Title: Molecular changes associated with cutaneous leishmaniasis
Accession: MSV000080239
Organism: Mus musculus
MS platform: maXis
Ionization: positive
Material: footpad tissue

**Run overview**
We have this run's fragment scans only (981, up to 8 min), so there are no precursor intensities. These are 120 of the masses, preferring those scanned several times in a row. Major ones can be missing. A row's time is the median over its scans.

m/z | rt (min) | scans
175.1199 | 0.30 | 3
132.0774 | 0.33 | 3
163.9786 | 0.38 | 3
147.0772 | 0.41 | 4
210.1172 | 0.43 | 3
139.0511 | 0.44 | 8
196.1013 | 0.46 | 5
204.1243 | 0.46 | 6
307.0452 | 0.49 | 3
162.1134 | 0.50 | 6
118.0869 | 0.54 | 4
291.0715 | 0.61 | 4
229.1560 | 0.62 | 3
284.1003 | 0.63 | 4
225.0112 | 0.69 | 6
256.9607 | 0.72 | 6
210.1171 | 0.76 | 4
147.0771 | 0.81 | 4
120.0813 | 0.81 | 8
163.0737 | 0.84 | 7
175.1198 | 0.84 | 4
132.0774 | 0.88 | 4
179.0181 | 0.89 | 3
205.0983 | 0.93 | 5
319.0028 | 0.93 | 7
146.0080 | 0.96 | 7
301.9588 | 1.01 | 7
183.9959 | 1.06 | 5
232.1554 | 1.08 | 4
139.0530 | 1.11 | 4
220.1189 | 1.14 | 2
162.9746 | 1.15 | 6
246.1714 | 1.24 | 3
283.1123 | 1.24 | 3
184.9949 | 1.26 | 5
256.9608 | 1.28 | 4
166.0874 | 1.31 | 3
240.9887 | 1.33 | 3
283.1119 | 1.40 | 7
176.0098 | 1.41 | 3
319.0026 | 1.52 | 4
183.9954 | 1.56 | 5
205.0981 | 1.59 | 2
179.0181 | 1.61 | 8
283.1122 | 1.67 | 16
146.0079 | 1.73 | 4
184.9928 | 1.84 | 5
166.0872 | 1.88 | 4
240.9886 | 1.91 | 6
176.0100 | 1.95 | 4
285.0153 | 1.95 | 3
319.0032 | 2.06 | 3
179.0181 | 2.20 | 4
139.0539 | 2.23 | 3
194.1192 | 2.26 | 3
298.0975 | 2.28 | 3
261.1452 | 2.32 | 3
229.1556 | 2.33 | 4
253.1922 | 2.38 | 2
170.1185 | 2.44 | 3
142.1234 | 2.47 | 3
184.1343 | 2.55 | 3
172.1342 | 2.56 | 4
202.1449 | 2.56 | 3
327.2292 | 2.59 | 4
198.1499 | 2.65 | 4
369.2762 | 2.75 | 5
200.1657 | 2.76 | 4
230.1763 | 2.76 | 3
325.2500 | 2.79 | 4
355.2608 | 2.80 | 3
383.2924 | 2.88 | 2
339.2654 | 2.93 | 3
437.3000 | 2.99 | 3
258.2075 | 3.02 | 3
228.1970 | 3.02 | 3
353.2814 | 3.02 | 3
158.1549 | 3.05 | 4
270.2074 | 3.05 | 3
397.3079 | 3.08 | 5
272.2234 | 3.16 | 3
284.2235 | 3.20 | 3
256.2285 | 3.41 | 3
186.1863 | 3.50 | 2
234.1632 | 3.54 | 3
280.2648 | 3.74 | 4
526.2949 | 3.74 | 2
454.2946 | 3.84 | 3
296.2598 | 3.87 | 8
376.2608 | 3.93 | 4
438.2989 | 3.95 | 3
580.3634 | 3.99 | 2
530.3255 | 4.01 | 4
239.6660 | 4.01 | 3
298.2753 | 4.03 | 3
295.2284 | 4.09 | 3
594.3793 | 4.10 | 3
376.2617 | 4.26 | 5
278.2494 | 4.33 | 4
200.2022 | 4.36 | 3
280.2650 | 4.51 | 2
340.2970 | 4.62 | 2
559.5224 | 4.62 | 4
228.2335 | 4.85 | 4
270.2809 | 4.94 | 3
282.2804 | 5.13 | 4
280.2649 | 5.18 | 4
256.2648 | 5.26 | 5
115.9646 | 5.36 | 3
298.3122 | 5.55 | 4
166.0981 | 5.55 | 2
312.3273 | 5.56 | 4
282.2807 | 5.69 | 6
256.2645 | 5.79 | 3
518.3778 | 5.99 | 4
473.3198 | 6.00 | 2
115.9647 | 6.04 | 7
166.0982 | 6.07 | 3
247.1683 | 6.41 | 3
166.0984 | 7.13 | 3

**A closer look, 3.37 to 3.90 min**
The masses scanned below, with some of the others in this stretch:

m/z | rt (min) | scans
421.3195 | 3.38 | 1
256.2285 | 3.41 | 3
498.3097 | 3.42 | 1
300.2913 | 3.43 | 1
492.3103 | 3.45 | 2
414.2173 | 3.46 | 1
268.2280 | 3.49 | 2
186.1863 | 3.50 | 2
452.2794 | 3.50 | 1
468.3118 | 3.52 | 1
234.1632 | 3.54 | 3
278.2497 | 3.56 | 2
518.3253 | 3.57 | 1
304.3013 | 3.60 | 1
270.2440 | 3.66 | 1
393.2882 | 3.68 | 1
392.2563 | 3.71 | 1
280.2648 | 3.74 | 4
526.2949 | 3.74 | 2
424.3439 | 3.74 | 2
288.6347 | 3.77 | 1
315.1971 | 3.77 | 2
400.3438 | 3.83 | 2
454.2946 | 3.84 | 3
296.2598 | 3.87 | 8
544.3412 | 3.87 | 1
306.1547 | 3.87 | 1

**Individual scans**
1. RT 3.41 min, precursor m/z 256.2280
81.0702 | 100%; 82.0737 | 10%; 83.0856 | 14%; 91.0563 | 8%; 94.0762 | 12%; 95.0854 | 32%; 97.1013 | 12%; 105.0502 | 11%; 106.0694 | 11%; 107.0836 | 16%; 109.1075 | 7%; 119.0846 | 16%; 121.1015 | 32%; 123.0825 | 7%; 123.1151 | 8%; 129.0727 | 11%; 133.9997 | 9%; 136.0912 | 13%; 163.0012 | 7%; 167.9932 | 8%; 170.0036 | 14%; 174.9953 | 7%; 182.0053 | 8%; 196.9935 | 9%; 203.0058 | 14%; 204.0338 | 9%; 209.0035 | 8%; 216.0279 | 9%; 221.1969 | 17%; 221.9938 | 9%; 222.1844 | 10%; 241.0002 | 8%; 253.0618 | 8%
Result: Composition C15H30NO2+; not identified further. Estimated probability 0.91.
Peaks:
m/z 81.0702 C6H9+ (loss of C9H21NO2)
m/z 83.0856 C6H11+ (loss of C9H19NO2)
m/z 95.0854 C7H11+ (loss of C8H19NO2)
m/z 97.1013 C7H13+ (loss of C8H17NO2)
m/z 119.0846 C9H11+
m/z 121.1015 C9H13+
m/z 123.0825 C8H11O+
m/z 123.1151 C9H15+ (loss of C6H15NO2)
m/z 222.1844 C14H24NO+

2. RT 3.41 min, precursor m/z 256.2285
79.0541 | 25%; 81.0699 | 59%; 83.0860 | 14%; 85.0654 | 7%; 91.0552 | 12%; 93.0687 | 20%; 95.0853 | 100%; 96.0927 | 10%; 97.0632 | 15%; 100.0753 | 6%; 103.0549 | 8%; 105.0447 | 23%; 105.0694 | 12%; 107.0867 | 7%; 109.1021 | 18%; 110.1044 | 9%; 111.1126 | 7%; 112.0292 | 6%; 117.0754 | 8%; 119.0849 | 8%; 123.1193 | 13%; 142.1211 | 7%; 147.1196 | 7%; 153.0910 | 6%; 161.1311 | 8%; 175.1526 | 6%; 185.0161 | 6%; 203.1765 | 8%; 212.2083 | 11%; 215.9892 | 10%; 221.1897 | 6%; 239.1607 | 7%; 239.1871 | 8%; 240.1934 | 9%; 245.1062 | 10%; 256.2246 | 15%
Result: Tentative composition C15H30NO2+. Estimated probability 0.84.
Peaks:
m/z 79.0541 C6H7+
m/z 81.0699 C6H9+ (loss of C9H21NO2)
m/z 83.0860 C6H11+ (loss of C9H19NO2)
m/z 85.0654 C5H9O+ (loss of C10H21NO)
m/z 91.0552 C7H7+
m/z 93.0687 C7H9+
m/z 95.0853 C7H11+ (loss of C8H19NO2)
m/z 97.0632 C6H9O+ (loss of C9H21NO)
m/z 100.0753 C5H10NO+ (loss of C10H20O)
m/z 103.0549 C8H7+
m/z 105.0694 C8H9+
m/z 107.0867 C8H11+
m/z 109.1021 C8H13+ (loss of C7H17NO2)
m/z 119.0849 C9H11+
m/z 142.1211 C8H16NO+ (loss of C7H14O)
m/z 161.1311 C12H17+
m/z 221.1897 C15H25O+ (loss of H2O + NH3)
m/z 240.1934 C14H26NO2+ (loss of CH4)
m/z 256.2246 C15H30NO2+ (precursor)

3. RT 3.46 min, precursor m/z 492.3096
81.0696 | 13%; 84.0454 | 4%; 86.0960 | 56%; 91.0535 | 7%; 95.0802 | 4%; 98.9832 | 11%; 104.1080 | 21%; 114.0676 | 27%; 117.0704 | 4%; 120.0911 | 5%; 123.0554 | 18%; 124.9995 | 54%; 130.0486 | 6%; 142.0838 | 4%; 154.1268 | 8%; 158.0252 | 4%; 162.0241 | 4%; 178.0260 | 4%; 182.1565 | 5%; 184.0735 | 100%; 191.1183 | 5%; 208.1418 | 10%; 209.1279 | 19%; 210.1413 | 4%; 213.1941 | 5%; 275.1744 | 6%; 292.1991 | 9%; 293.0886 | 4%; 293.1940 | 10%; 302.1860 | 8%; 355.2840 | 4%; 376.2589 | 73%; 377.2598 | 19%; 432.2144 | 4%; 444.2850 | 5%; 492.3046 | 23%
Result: lysophosphatidylcholine; LPC 16:2; C24H46NO7P; [M+H]+.
Peaks:
m/z 81.0696 C6H9+
m/z 86.0960 C5H12N+
m/z 91.0535 C7H7+
m/z 98.9832 H4O4P+
m/z 104.1080 C5H14NO+
m/z 124.9995 C2H6O4P+
m/z 130.0486 C5H8NO3+
m/z 184.0735 C5H15NO4P+
m/z 302.1860 C15H29NO3P+ (loss of C9H18O4)
m/z 355.2840 C21H39O4+ (loss of C3H8NO3P)
m/z 376.2589 C19H39NO4P+ (loss of C5H8O3)
m/z 444.2850 C23H43NO5P+ (loss of CH4O2)
m/z 492.3046 C24H47NO7P+ (precursor)

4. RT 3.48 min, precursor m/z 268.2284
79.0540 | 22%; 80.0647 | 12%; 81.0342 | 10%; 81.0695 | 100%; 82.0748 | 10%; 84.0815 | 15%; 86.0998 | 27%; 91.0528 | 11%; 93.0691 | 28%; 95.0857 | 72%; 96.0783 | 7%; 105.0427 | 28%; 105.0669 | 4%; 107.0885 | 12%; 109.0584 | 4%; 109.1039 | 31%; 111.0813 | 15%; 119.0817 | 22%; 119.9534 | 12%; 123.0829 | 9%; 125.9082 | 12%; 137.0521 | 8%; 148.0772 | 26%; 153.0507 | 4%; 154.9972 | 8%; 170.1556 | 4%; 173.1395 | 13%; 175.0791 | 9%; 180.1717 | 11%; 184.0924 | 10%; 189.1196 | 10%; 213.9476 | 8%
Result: Tentative composition C16H30NO2+. Estimated probability 0.87.
Peaks:
m/z 79.0540 C6H7+ (loss of C10H23NO2)
m/z 81.0342 C5H5O+ (loss of C11H25NO)
m/z 81.0695 C6H9+ (loss of C10H21NO2)
m/z 84.0815 C5H10N+ (loss of C11H20O2)
m/z 91.0528 C7H7+
m/z 93.0691 C7H9+ (loss of C9H21NO2)
m/z 95.0857 C7H11+ (loss of C9H19NO2)
m/z 111.0813 C7H11O+ (loss of C9H19NO)

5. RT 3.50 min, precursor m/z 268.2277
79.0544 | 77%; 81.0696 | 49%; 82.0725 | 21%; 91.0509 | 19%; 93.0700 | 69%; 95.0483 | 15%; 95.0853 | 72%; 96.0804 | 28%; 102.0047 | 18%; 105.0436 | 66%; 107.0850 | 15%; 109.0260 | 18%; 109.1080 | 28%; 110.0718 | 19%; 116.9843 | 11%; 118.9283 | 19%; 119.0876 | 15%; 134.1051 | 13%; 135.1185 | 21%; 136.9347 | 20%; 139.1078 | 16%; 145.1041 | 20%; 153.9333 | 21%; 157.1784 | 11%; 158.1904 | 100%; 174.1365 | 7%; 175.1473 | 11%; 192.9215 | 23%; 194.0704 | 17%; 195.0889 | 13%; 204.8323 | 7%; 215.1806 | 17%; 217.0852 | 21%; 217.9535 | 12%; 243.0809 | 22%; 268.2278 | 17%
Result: Composition C16H30NO2+; not identified further. Estimated probability 0.96.
Peaks:
m/z 79.0544 C6H7+ (loss of C10H23NO2)
m/z 81.0696 C6H9+ (loss of C10H21NO2)
m/z 93.0700 C7H9+ (loss of C9H21NO2)
m/z 95.0483 C6H7O+ (loss of C10H23NO)
m/z 95.0853 C7H11+ (loss of C9H19NO2)
m/z 96.0804 C6H10N+ (loss of C10H20O2)
m/z 107.0850 C8H11+ (loss of C8H19NO2)
m/z 119.0876 C9H11+
m/z 135.1185 C10H15+ (loss of C6H15NO2)
m/z 158.1904 C10H24N+ (loss of C6H6O2)
m/z 175.1473 C13H19+
m/z 215.1806 C16H23+ (loss of 2 H2O + NH3)
m/z 268.2278 C16H30NO2+ (precursor)

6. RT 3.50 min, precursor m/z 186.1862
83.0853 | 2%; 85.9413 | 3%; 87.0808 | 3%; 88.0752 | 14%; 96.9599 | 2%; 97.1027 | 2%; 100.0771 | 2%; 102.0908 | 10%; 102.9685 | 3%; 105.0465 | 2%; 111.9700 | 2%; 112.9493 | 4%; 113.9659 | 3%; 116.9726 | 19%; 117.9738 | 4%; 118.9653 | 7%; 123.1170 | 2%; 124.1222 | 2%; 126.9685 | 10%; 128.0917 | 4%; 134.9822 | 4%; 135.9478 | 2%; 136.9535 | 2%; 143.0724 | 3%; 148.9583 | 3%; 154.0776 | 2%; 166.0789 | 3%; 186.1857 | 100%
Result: Composition C11H24NO+; not identified further. A better scan would help confirm this.

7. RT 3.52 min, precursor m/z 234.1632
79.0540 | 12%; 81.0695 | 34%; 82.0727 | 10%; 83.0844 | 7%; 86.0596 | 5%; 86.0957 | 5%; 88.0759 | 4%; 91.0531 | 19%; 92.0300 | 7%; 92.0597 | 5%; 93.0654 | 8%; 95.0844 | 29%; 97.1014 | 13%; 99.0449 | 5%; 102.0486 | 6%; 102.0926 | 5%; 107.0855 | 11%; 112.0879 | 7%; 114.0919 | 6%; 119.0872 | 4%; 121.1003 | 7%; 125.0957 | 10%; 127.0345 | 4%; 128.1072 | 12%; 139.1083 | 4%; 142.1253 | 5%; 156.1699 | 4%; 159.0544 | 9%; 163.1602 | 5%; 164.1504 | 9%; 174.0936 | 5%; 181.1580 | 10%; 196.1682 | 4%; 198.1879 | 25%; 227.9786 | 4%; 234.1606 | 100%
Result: [M+H]+ of C12H24ClNO; a weak lead is 12-chlorododecanamide, NC(=O)CCCCCCCCCCCCl or something close to it. A better scan would help confirm this. Estimated probability 0.60.
Peaks:
m/z 79.0540 C6H7+
m/z 81.0695 C6H9+
m/z 83.0844 C6H11+ (loss of C6H14ClNO)
m/z 86.0596 C4H8NO+ (loss of C8H17Cl)
m/z 86.0957 C5H12N+ (loss of C7H13ClO)
m/z 88.0759 C4H10NO+ (loss of C8H15Cl)
m/z 95.0844 C7H11+
m/z 97.1014 C7H13+ (loss of C5H12ClNO)
m/z 102.0926 C5H12NO+ (loss of C7H13Cl)
m/z 107.0855 C8H11+
m/z 114.0919 C6H12NO+ (loss of C6H13Cl)
m/z 121.1003 C9H13+
m/z 125.0957 C8H13O+
m/z 128.1072 C7H14NO+ (loss of C5H11Cl)
m/z 198.1879 C12H24NO+ (loss of HCl)
m/z 234.1606 C12H25ClNO+ (precursor)

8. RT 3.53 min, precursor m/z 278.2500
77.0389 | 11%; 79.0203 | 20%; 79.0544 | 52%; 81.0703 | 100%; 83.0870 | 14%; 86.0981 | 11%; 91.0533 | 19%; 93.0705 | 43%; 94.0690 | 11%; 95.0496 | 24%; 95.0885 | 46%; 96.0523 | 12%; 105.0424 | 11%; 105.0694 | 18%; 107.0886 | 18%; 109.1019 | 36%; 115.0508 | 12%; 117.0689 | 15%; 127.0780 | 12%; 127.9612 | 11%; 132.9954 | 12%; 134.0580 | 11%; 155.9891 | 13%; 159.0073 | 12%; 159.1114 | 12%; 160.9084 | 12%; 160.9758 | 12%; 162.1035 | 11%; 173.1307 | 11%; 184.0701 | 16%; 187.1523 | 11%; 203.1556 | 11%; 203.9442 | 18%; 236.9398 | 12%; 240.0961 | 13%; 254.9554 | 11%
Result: Tentative composition C18H32NO+.

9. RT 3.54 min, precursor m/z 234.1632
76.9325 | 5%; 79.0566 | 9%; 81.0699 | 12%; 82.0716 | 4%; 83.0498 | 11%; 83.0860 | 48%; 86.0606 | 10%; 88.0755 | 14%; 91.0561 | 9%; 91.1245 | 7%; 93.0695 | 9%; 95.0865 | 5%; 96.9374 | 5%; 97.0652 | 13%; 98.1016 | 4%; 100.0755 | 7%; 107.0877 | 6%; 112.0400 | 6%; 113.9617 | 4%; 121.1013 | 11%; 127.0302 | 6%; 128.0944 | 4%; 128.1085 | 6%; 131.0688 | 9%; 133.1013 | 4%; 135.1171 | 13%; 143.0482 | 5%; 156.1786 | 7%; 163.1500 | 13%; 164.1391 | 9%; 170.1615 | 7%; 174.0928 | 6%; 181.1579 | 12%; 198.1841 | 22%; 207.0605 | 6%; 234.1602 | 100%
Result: [M+H]+ of C12H24ClNO; a weak lead is 12-chlorododecanamide, NC(=O)CCCCCCCCCCCCl or something close to it. A better scan would help confirm this. Estimated probability 0.61.
Peaks:
m/z 81.0699 C6H9+
m/z 83.0498 C5H7O+
m/z 83.0860 C6H11+ (loss of C6H14ClNO)
m/z 86.0606 C4H8NO+ (loss of C8H17Cl)
m/z 88.0755 C4H10NO+ (loss of C8H15Cl)
m/z 93.0695 C7H9+
m/z 95.0865 C7H11+
m/z 97.0652 C6H9O+
m/z 100.0755 C5H10NO+ (loss of C7H15Cl)
m/z 121.1013 C9H13+
m/z 127.0302 C7H8Cl+
m/z 128.1085 C7H14NO+ (loss of C5H11Cl)
m/z 198.1841 C12H24NO+ (loss of HCl)
m/z 234.1602 C12H25ClNO+ (precursor)

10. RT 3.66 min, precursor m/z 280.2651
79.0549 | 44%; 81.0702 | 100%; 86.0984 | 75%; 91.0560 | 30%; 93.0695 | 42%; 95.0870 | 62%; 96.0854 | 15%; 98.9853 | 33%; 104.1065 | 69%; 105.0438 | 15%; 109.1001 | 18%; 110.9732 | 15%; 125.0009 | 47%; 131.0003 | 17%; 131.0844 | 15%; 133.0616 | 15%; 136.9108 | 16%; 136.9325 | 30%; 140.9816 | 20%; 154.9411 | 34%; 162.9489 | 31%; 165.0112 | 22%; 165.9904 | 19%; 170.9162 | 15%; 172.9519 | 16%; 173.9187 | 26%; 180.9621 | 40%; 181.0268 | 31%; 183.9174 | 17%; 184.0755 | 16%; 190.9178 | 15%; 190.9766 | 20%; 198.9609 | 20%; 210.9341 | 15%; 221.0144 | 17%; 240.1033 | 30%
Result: Tentatively the lipid FA 18:2 amide (C18H33NO, [M+H]+). Much of the strong signal is not assigned to this ion.

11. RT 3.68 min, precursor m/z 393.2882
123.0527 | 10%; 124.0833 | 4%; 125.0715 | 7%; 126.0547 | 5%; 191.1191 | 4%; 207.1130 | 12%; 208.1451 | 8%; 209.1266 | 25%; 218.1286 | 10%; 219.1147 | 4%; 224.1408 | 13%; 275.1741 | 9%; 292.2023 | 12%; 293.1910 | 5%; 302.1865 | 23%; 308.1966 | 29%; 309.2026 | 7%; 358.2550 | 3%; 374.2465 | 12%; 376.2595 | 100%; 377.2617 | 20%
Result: [M+NH4]+ of C21H33N3O3; best candidate, uncertain: CC(C)(C)C(=O)Nc1cc(NC(=O)C(C)(C)C)cc(NC(=O)C(C)(C)C)c1. A better scan would help confirm this. Estimated probability 0.58.
Ranked candidates for C21H33N3O3 [M+NH4]+:
CC(C)(C)C(=O)Nc1cc(NC(=O)C(C)(C)C)cc(NC(=O)C(C)(C)C)c1: 58%
N-[3,5-bis(2-methylbutanoylamino)phenyl]-2-methylbutanamide, CCC(C)C(=O)Nc1cc(NC(=O)C(C)CC)cc(NC(=O)C(C)CC)c1: 4%
other: 38%
Peaks:
m/z 125.0715 C6H9N2O+
m/z 126.0547 C6H8NO2+
m/z 207.1130 C11H15N2O2+ (loss of C10H22N2O)
m/z 208.1451 C11H18N3O+ (loss of C10H19NO2)
m/z 209.1266 C11H17N2O2+ (loss of C10H20N2O)
m/z 218.1286 C12H16N3O+ (loss of C9H21NO2)
m/z 224.1408 C11H18N3O2+ (loss of C10H19NO)
m/z 275.1741 C16H23N2O2+ (loss of C5H14N2O)
m/z 292.2023 C16H26N3O2+ (loss of C5H11NO)
m/z 308.1966 C16H26N3O3+ (loss of C5H11N)
m/z 376.2595 C21H34N3O3+ (loss of NH3)

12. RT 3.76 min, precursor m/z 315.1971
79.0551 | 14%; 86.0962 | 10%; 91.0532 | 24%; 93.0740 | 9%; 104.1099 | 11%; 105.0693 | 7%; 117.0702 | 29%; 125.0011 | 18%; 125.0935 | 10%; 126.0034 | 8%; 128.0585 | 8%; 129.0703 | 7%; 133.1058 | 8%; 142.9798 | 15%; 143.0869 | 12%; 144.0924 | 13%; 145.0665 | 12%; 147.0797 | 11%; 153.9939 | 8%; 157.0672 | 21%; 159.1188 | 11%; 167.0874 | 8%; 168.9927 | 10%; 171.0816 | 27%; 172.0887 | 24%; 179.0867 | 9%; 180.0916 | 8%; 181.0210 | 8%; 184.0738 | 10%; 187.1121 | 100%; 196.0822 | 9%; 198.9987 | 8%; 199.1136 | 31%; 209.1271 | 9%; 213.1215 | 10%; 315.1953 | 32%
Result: [M+H]+ of C20H26O3; a weak lead is CC(C)c1ccc2c(c1)C(=O)CC1C(C)(C(=O)O)CCCC21C or something close to it. Estimated probability 0.58.
Ranked candidates for C20H26O3 [M+H]+:
CC(C)c1ccc2c(c1)C(=O)CC1C(C)(C(=O)O)CCCC21C: 43%
other: 57%
Peaks:
m/z 79.0551 C6H7+
m/z 91.0532 C7H7+
m/z 105.0693 C8H9+
m/z 117.0702 C9H9+ (loss of C11H18O3)
m/z 129.0703 C10H9+ (loss of C10H18O3)
m/z 143.0869 C11H11+ (loss of C9H16O3)
m/z 145.0665 C10H9O+ (loss of C10H18O2)
m/z 147.0797 C10H11O+ (loss of C10H16O2)
m/z 159.1188 C12H15+ (loss of C8H12O3)
m/z 167.0874 C13H11+ (loss of C7H16O3)
m/z 171.0816 C12H11O+ (loss of C8H16O2)
m/z 187.1121 C13H15O+ (loss of C7H12O2)
m/z 199.1136 C14H15O+ (loss of C6H12O2)
m/z 315.1953 C20H27O3+ (precursor)

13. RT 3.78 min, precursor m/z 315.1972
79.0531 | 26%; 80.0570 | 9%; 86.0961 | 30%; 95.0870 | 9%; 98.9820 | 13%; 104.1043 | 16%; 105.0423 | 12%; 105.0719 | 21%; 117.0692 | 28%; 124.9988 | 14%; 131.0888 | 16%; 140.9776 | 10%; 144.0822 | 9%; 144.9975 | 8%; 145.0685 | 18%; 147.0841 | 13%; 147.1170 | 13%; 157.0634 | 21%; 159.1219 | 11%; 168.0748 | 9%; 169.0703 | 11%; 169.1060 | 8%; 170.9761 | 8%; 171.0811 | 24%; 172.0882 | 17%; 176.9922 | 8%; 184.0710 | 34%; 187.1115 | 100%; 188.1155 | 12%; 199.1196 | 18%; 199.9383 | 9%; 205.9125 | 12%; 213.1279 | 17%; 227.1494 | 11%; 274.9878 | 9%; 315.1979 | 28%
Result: By mass alone: 95.0870 C7H11+, 86.0961 C5H12N+.

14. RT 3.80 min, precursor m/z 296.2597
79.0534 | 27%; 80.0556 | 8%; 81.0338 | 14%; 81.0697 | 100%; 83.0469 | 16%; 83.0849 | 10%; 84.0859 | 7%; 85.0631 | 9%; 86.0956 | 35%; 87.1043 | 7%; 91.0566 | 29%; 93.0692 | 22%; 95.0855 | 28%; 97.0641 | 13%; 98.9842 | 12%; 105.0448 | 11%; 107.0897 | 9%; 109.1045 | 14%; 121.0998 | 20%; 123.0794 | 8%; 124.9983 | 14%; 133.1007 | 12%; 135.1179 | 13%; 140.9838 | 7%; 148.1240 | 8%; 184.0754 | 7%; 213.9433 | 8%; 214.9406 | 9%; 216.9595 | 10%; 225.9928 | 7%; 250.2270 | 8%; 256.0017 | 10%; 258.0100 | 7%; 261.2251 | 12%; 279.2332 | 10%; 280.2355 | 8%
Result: Tentative composition C18H34NO2+. Estimated probability 0.87.
Peaks:
m/z 79.0534 C6H7+
m/z 81.0338 C5H5O+
m/z 81.0697 C6H9+
m/z 83.0849 C6H11+
m/z 85.0631 C5H9O+
m/z 86.0956 C5H12N+
m/z 93.0692 C7H9+
m/z 95.0855 C7H11+
m/z 97.0641 C6H9O+ (loss of C12H25NO)
m/z 121.0998 C9H13+ (loss of C9H21NO2)
m/z 123.0794 C8H11O+ (loss of C10H23NO)
m/z 133.1007 C10H13+
m/z 135.1179 C10H15+ (loss of C8H19NO2)
m/z 279.2332 C18H31O2+ (loss of NH3)

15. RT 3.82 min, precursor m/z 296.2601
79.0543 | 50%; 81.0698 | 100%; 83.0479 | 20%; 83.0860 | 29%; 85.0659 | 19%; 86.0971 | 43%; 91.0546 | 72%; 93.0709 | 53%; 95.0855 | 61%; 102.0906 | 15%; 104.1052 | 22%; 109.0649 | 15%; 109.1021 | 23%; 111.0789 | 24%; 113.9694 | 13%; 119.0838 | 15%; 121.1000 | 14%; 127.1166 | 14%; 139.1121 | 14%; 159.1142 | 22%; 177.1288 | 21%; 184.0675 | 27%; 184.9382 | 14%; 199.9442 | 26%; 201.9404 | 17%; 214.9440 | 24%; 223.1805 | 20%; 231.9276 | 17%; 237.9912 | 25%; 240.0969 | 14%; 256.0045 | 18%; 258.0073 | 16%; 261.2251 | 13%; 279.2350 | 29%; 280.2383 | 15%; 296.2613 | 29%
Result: Tentative composition C18H34NO2+. Estimated probability 0.87.
Peaks:
m/z 79.0543 C6H7+
m/z 81.0698 C6H9+
m/z 83.0479 C5H7O+
m/z 83.0860 C6H11+
m/z 85.0659 C5H9O+
m/z 91.0546 C7H7+
m/z 93.0709 C7H9+
m/z 95.0855 C7H11+
m/z 109.0649 C7H9O+ (loss of C11H25NO)
m/z 109.1021 C8H13+ (loss of C10H21NO2)
m/z 111.0789 C7H11O+ (loss of C11H23NO)
m/z 121.1000 C9H13+ (loss of C9H21NO2)
m/z 139.1121 C9H15O+ (loss of C9H19NO)
m/z 279.2350 C18H31O2+ (loss of NH3)
m/z 296.2613 C18H34NO2+ (precursor)

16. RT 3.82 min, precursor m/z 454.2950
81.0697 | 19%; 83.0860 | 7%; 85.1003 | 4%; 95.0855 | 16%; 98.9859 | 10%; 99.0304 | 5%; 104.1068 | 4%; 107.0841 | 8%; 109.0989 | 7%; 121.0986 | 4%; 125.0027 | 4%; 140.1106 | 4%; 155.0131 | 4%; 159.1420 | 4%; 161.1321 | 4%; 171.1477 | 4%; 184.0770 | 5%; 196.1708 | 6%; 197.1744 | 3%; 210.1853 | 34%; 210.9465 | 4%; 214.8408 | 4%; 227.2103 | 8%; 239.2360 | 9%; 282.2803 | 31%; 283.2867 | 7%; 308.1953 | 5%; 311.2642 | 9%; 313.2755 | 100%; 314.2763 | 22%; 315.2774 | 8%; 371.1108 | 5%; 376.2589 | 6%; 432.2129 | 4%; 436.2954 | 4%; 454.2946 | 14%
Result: Tentative composition C21H45NO7P+. Estimated probability 0.84.
Peaks:
m/z 81.0697 C6H9+
m/z 83.0860 C6H11+
m/z 95.0855 C7H11+
m/z 98.9859 H4O4P+
m/z 107.0841 C8H11+
m/z 161.1321 C12H17+
m/z 184.0770 C12H10NO+
m/z 196.1708 C12H22NO+
m/z 210.1853 C13H24NO+
m/z 239.2360 C16H31O+
m/z 282.2803 C18H36NO+ (loss of C3H9O6P)
m/z 313.2755 C19H37O3+ (loss of C2H8NO4P)
m/z 376.2589 C19H39NO4P+ (loss of C2H6O3)
m/z 454.2946 C21H45NO7P+ (precursor)

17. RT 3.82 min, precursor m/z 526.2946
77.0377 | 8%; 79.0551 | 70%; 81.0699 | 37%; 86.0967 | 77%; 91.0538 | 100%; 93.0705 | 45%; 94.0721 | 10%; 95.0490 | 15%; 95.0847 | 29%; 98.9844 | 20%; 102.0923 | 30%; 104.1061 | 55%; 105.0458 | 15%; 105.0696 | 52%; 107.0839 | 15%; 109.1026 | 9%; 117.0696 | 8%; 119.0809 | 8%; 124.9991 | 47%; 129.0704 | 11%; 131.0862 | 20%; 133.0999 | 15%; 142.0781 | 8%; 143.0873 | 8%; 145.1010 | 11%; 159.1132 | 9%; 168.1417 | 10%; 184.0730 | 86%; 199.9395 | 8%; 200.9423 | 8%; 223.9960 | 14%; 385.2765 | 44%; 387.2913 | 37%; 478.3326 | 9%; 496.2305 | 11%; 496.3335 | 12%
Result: Tentative composition C27H45NO7P+. Estimated probability 0.52.
Peaks:
m/z 77.0377 C6H5+
m/z 79.0551 C6H7+
m/z 81.0699 C6H9+
m/z 86.0967 C5H12N+
m/z 91.0538 C7H7+
m/z 93.0705 C7H9+
m/z 95.0490 C6H7O+
m/z 95.0847 C7H11+
m/z 98.9844 H4O4P+
m/z 102.0923 C5H12NO+
m/z 104.1061 C5H14NO+
m/z 105.0696 C8H9+
m/z 107.0839 C8H11+
m/z 109.1026 C8H13+
m/z 117.0696 C9H9+
m/z 124.9991 C2H6O4P+
m/z 129.0704 C10H9+
m/z 131.0862 C10H11+
m/z 133.0999 C10H13+
m/z 143.0873 C11H11+
m/z 145.1010 C11H13+
m/z 184.0730 C5H15NO4P+
m/z 385.2765 C25H37O3+ (loss of C2H8NO4P)
m/z 387.2913 C25H39O3+ (loss of C2H6NO4P)

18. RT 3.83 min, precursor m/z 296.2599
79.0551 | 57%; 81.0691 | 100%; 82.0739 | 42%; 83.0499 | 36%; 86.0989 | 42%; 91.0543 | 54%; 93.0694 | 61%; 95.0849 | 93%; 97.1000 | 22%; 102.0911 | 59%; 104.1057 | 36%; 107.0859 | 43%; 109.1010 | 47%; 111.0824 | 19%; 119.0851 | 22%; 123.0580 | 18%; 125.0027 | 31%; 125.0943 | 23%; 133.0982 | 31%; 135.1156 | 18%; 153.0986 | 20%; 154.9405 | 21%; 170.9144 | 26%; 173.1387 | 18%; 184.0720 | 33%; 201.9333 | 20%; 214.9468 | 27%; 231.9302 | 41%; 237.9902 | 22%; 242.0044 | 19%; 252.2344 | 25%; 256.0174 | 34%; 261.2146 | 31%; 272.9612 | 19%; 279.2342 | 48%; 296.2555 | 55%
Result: Mass differences fit NH3 to 279.2342. Formula candidates: C18H34NO2+, score 0.60. Under C18H34NO2+: fragment formulas: 279.2342 C18H31O2+, 252.2344 C16H30NO+, 135.1156 C10H15+, 119.0851 C9H11+, 111.0824 C7H11O+, 109.1010 C8H13+, 107.0859 C8H11+, 104.1057 C5H14NO+, 102.0911 C5H12NO+, 97.1000 C7H13+, 95.0849 C7H11+, 93.0694 C7H9+, 91.0543 C7H7+, 83.0499 C5H7O+, 81.0691 C6H9+, 79.0551 C6H7+.

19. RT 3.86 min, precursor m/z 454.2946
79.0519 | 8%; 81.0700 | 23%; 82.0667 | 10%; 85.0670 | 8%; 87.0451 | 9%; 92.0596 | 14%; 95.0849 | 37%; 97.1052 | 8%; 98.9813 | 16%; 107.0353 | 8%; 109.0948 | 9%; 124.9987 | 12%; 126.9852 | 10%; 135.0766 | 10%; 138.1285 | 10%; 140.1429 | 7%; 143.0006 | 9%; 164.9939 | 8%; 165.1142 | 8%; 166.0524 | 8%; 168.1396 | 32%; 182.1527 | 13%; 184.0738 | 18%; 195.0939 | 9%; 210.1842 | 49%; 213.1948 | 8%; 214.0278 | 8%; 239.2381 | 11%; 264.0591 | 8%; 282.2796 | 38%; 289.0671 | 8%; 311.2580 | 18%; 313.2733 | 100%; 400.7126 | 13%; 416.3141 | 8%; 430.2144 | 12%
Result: Tentative composition C21H45NO7P+. Estimated probability 0.58.
Peaks:
m/z 81.0700 C6H9+
m/z 82.0667 C5H8N+
m/z 87.0451 C4H7O2+
m/z 95.0849 C7H11+
m/z 107.0353 C3H7O4+
m/z 124.9987 C2H6O4P+
m/z 138.1285 C9H16N+
m/z 140.1429 C9H18N+
m/z 164.9939 C4H6O5P+
m/z 165.1142 C7H17O4+
m/z 168.1396 C10H18NO+
m/z 182.1527 C11H20NO+
m/z 184.0738 C5H15NO4P+
m/z 210.1842 C13H24NO+
m/z 239.2381 C16H31O+
m/z 282.2796 C18H36NO+ (loss of C3H9O6P)
m/z 311.2580 C19H35O3+
m/z 313.2733 C19H37O3+ (loss of C2H8NO4P)

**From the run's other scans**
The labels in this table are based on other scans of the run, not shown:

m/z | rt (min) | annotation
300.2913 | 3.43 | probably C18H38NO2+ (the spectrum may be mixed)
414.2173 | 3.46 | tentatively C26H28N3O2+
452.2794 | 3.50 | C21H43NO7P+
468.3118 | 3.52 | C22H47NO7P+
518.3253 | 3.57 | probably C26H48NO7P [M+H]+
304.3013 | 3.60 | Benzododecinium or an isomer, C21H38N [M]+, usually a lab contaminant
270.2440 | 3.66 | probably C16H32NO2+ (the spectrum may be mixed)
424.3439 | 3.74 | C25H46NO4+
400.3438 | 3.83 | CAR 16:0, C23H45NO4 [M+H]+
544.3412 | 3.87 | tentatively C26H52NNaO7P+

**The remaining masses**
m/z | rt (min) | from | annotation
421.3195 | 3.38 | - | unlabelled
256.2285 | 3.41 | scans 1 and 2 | C15H30NO2+
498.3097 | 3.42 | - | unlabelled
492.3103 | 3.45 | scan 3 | LPC 16:2, C24H46NO7P [M+H]+
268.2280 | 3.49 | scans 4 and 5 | tentatively C16H30NO2+
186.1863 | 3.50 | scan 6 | probably C11H24NO+
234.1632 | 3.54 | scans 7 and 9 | tentatively 12-chlorododecanamide or an isomer, C12H24ClNO [M+H]+
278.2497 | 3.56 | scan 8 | tentatively C18H32NO+
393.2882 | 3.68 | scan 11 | tentatively CC(C)(C)C(=O)Nc1cc(NC(=O)C(C)(C)C)cc(NC(=O)C(C)(C)C)c1, C21H33N3O3 [M+NH4]+, usually a lab contaminant
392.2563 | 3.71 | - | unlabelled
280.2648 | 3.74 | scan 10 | tentatively FA 18:2 amide, C18H33NO [M+H]+ (the spectrum may be mixed)
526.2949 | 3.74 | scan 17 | tentatively C27H45NO7P+
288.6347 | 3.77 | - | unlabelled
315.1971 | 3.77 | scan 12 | tentatively CC(C)c1ccc2c(c1)C(=O)CC1C(C)(C(=O)O)CCCC21C or an isomer, C20H26O3 [M+H]+
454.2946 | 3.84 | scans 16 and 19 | tentatively C21H45NO7P+
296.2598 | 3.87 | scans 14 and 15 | tentatively C18H34NO2+
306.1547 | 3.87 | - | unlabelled